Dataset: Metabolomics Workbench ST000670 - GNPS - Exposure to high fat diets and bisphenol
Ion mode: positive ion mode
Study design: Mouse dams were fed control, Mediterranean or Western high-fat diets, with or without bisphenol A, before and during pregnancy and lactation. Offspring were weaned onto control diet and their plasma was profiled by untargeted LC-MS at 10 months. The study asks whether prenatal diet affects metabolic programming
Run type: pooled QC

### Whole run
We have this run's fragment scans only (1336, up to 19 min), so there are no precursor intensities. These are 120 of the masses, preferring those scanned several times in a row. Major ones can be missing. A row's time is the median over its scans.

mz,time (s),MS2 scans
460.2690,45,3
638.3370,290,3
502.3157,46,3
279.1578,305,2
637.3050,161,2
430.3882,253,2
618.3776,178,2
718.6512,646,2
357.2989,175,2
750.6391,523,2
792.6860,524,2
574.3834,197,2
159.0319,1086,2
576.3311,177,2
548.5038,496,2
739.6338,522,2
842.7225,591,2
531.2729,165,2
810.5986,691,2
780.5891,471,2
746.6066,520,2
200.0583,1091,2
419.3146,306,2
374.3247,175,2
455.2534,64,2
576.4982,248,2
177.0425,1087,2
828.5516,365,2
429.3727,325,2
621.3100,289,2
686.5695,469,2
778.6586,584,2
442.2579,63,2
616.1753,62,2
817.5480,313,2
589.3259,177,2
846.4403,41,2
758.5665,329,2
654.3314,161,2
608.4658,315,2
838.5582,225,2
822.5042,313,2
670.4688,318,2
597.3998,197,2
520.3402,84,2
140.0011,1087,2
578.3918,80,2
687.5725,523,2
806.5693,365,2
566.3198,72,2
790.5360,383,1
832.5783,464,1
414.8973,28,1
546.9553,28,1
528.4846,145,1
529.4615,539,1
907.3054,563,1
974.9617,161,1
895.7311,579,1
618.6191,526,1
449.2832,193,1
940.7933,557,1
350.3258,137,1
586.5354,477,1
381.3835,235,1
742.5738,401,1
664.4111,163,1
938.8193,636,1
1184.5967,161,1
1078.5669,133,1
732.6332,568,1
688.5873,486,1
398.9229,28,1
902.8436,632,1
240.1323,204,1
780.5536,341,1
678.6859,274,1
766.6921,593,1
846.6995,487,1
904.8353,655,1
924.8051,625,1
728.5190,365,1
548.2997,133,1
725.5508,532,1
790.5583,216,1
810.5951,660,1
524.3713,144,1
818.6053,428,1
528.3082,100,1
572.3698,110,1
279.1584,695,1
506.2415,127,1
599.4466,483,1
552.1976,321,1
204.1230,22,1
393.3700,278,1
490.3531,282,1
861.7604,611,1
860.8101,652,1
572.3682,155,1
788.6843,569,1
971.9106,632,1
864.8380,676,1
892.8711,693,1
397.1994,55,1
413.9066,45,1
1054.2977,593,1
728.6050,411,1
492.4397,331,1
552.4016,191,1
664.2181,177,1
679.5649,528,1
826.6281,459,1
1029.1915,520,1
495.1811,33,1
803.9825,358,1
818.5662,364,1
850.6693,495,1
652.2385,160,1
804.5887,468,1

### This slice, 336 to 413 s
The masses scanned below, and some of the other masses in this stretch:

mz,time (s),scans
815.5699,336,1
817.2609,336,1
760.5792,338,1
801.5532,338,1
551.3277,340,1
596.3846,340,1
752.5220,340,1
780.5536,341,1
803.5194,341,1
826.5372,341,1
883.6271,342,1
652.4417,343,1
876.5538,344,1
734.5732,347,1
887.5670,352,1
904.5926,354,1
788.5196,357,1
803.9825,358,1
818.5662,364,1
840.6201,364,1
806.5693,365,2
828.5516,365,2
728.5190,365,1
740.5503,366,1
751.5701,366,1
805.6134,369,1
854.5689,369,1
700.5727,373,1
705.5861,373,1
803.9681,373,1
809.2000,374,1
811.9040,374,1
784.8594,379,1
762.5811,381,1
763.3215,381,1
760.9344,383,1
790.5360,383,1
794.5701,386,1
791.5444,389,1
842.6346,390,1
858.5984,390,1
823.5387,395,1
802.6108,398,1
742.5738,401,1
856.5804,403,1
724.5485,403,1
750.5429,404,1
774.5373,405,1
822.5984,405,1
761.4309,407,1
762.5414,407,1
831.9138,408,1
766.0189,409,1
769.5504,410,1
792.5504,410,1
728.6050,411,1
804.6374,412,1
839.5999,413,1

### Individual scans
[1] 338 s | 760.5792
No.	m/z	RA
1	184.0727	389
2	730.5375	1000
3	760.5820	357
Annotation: Likely formula C42H82NO8P ([M+H]+, ion C42H83NO8P+). This scan alone may not settle the call.
Annotated peaks:
m/z 184.0727 C5H15NO4P+
m/z 730.5375 C40H77NO8P+ (loss of C2H6)
m/z 760.5820 C42H83NO8P+ precursor

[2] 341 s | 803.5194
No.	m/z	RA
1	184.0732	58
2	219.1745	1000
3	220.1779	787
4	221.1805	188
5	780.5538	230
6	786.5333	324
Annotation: Best ion formula, uncertain: C44H77NaO9P+. Another ion of the same compound would help confirm this.
Annotated peaks:
m/z 219.1745 C15H23O+

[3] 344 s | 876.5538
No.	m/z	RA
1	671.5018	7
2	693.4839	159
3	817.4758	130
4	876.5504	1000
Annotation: Likely formula C50H80NO8P ([M+Na]+, ion C50H80NNaO8P+).
Annotated peaks:
m/z 817.4758 C47H71NaO8P+ (loss of C3H9N)
m/z 876.5504 C50H80NNaO8P+ precursor

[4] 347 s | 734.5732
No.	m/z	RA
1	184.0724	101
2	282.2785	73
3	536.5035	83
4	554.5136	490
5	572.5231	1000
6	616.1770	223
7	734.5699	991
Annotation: Level 3: C40H79NO10 | [M+H]+ | HexCer 34:0;O4 or isomer.
Annotated peaks:
m/z 282.2785 C18H36NO+
m/z 536.5035 C34H66NO3+ (loss of C6H14O7)
m/z 554.5136 C34H68NO4+ (loss of C6H12O6)
m/z 572.5231 C34H70NO5+ (loss of C6H10O5)
m/z 734.5699 C40H80NO10+ precursor

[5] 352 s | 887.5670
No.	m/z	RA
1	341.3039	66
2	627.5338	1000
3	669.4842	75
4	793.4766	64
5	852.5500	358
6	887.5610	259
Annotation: Likely formula C47H83O13P ([M+H]+, ion C47H84O13P+). Likely class: Glycerophospholipids.
Annotated peaks:
m/z 341.3039 C21H41O3+
m/z 627.5338 C41H71O4+
m/z 669.4842 C38H70O7P+
m/z 852.5500 C47H81O11P+•
m/z 887.5610 C47H84O13P+ precursor

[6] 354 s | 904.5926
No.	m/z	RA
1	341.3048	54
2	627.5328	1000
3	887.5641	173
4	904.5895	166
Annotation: Elutes with scan 5, and together they fit one molecule, C47H83O13P, as [M+H]+ there and [M+NH4]+ here. The ion is then C47H87NO13P+.
Annotated peaks:
m/z 341.3048 C21H41O3+
m/z 627.5328 C41H71O4+
m/z 887.5641 C47H84O13P+ (loss of NH3)
m/z 904.5895 C47H87NO13P+ precursor

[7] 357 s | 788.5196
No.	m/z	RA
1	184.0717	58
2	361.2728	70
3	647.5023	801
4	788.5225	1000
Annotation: Composition C45H75NO8P+; not identified further. Likely class: Glycerophospholipids.
Annotated peaks:
m/z 184.0717 C5H15NO4P+
m/z 361.2728 C23H37O3+
m/z 647.5023 C43H67O4+ (loss of C2H8NO4P)
m/z 788.5225 C45H75NO8P+ precursor

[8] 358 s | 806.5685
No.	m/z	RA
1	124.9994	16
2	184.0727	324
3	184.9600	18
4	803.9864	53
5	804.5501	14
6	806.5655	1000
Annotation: Fragments are those of a phosphatidylcholine. Mass fits PC 38:6, C46H80NO8P, as [M+H]+.
Annotated peaks:
m/z 124.9994 C2H6O4P+
m/z 184.0727 C5H15NO4P+
m/z 806.5655 C46H81NO8P+ precursor

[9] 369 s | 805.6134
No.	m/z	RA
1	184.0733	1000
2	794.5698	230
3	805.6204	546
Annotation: Likely formula C47H85N2O6P ([M+H]+, ion C47H86N2O6P+).
Annotated peaks:
m/z 184.0733 C5H15NO4P+
m/z 805.6204 C47H86N2O6P+ precursor

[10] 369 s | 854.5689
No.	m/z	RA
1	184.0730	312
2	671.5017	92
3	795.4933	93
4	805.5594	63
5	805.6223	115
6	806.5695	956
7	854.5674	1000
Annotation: Best ion formula, uncertain: C50H81NO8P+.

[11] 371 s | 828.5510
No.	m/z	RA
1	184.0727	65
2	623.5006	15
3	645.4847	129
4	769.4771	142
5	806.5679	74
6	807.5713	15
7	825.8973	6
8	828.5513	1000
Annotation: This mass peaks at the same time as that of scan 8, and the two masses fit one molecule, C46H80NO8P, as [M+H]+ there and [M+Na]+ here. The ion is then C46H80NNaO8P+.
Annotated peaks:
m/z 769.4771 C43H71NaO8P+ (loss of C3H9N)
m/z 828.5513 C46H80NNaO8P+ precursor

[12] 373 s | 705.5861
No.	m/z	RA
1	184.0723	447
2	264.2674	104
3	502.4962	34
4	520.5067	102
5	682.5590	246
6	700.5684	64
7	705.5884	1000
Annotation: Lipid SM 34:0;O2 (C39H81N2O6P, [M+H]+); chains and positions are not fixed.
Annotated peaks:
m/z 184.0723 C5H15NO4P+
m/z 264.2674 C18H34N+
m/z 520.5067 C34H66NO2+
m/z 705.5884 C39H82N2O6P+ precursor

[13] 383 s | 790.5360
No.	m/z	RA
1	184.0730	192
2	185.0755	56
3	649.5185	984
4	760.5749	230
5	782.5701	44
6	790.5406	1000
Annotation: Best ion formula, uncertain: C45H77NO8P+. This scan alone may not settle the call.
Annotated peaks:
m/z 184.0730 C5H15NO4P+
m/z 649.5185 C43H69O4+ (loss of C2H8NO4P)
m/z 790.5406 C45H77NO8P+ precursor

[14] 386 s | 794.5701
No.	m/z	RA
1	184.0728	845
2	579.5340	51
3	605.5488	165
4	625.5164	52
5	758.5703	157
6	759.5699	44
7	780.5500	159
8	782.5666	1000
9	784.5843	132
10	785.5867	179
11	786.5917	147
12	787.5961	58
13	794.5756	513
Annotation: Best ion formula, uncertain: C45H81NO8P+. Likely class: Glycerophospholipids.
Annotated peaks:
m/z 184.0728 C5H15NO4P+
m/z 579.5340 C37H71O4+
m/z 605.5488 C39H73O4+ (loss of C6H8NO4P)
m/z 780.5500 C44H79NO8P+ (loss of CH2)
m/z 794.5756 C45H81NO8P+ precursor

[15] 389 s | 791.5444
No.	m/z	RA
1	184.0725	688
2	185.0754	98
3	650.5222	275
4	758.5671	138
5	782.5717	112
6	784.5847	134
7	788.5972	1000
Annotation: Best ion formula, uncertain: C45H77NO8P+. The selected precursor is its M+1 isotope peak.

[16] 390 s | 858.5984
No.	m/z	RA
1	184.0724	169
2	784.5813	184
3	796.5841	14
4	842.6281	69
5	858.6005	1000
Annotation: phosphatidylcholine; PC 42:8; C50H84NO8P; [M+H]+. Sum composition; the individual chains are not resolved.
Annotated peaks:
m/z 184.0724 C5H15NO4P+
m/z 858.6005 C50H85NO8P+ precursor

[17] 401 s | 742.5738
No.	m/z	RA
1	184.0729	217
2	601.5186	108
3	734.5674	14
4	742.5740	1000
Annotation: Lipid: PC O-34:3 (C42H80NO7P, [M+H]+). Sum composition; the individual chains are not resolved.
Annotated peaks:
m/z 184.0729 C5H15NO4P+
m/z 601.5186 C39H69O4+
m/z 742.5740 C42H81NO7P+ precursor

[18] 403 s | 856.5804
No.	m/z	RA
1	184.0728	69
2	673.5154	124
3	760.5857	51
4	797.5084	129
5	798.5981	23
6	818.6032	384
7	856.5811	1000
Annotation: Best ion formula, uncertain: C48H84NNaO8P+. This scan alone may not settle the call.

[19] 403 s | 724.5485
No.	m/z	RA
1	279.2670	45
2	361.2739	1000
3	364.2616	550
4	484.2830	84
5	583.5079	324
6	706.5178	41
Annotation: Tentative formulas, best first: C45H74NO6+ 0.10.

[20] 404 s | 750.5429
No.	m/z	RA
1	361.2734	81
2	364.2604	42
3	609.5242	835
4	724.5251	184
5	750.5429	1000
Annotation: Likely formula C43H76NO7P ([M+H]+, ion C43H77NO7P+).
Annotated peaks:
m/z 361.2734 C23H37O3+
m/z 609.5242 C41H69O3+ (loss of C2H8NO4P)
m/z 724.5251 C41H75NO7P+ (loss of C2H2)
m/z 750.5429 C43H77NO7P+ precursor

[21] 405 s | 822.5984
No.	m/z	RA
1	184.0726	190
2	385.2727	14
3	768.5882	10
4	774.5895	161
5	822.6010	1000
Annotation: Best ion formula, uncertain: C47H85NO8P+. This scan alone may not settle the call.
Annotated peaks:
m/z 184.0726 C5H15NO4P+
m/z 768.5882 C44H83NO7P+ (loss of C3H2O)
m/z 822.6010 C47H85NO8P+ precursor

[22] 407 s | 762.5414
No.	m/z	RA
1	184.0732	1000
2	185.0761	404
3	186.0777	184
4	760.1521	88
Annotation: Level 3: PC O-36:7 | C44H76NO7P | [M+H]+.
Annotated peaks:
m/z 184.0732 C5H15NO4P+

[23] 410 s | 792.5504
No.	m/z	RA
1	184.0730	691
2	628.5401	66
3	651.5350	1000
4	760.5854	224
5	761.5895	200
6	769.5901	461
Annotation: Best ion formula, uncertain: C45H79NO8P+. Likely class: Glycerophospholipids.
Annotated peaks:
m/z 184.0730 C5H15NO4P+
m/z 651.5350 C43H71O4+ (loss of C2H8NO4P)

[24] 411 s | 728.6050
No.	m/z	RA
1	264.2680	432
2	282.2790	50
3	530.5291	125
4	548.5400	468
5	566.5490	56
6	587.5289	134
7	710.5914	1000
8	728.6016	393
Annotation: Level 3: HexCer 18:1;O2/18:0 | C42H81NO8 | [M+H]+. Double-bond positions are not determined.
Annotated peaks:
m/z 264.2680 C18H34N+
m/z 282.2790 C18H36NO+
m/z 530.5291 C36H68NO+ (loss of C6H14O7)
m/z 548.5400 C36H70NO2+ (loss of C6H12O6)
m/z 566.5490 C36H72NO3+ (loss of C6H10O5)
m/z 710.5914 C42H80NO7+ (loss of H2O)
m/z 728.6016 C42H82NO8+ precursor

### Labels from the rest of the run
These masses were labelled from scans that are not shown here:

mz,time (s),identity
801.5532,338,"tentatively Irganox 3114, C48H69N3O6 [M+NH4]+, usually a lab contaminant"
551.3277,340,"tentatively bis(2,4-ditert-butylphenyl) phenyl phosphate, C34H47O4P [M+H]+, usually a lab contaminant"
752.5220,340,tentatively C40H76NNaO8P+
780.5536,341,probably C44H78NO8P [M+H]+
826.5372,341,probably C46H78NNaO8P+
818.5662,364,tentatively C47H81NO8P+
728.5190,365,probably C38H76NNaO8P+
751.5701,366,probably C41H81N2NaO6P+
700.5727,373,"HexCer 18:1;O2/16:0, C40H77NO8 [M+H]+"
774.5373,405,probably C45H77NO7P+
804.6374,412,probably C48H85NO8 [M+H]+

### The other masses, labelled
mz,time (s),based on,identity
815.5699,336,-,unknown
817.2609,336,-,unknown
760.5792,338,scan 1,probably C42H82NO8P [M+H]+
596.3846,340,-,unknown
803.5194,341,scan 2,tentatively C44H77NaO9P+
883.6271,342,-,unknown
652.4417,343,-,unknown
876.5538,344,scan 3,probably C50H80NO8P [M+Na]+
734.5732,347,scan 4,"tentatively HexCer 34:0;O4 or an isomer, C40H79NO10 [M+H]+"
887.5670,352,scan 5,probably C47H83O13P [M+H]+
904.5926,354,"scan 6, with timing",probably [M+NH4]+ of the molecule that gives 887.5670 (C47H83O13P)
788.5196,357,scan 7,C45H75NO8P+
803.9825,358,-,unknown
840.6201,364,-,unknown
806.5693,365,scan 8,"PC 38:6, C46H80NO8P [M+H]+"
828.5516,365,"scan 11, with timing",probably [M+Na]+ of the molecule that gives 806.5693 (PC 38:6)
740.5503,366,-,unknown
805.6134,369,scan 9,probably C47H85N2O6P [M+H]+
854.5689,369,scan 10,tentatively C50H81NO8P+
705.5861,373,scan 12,"SM 34:0;O2, C39H81N2O6P [M+H]+"
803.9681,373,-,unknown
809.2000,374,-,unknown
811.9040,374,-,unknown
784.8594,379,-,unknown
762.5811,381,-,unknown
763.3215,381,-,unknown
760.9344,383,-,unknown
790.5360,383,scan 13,tentatively C45H77NO8P+
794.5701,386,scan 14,tentatively C45H81NO8P+
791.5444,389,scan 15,perhaps an isotope peak of C45H77NO8P+
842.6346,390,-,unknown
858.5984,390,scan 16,"PC 42:8, C50H84NO8P [M+H]+"
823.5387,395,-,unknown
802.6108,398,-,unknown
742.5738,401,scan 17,"PC O-34:3, C42H80NO7P [M+H]+"
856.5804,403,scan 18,tentatively C48H84NNaO8P+
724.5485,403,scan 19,unknown
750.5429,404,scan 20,probably C43H76NO7P [M+H]+
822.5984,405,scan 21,tentatively C47H85NO8P+
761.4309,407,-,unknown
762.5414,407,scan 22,"PC O-36:7, C44H76NO7P [M+H]+"
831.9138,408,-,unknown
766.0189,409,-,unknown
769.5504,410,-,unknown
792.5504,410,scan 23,tentatively C45H79NO8P+
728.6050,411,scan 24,"HexCer 18:1;O2/18:0, C42H81NO8 [M+H]+"
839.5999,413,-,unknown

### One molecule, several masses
- At 352 s, 2 masses probably come from one molecule, C47H83O13P: 887.5670 [M+H]+ and 904.5926 [M+NH4]+.
- At 365 s, 2 masses probably come from one molecule, PC 38:6 (C46H80NO8P): 806.5693 [M+H]+ and 828.5516 [M+Na]+.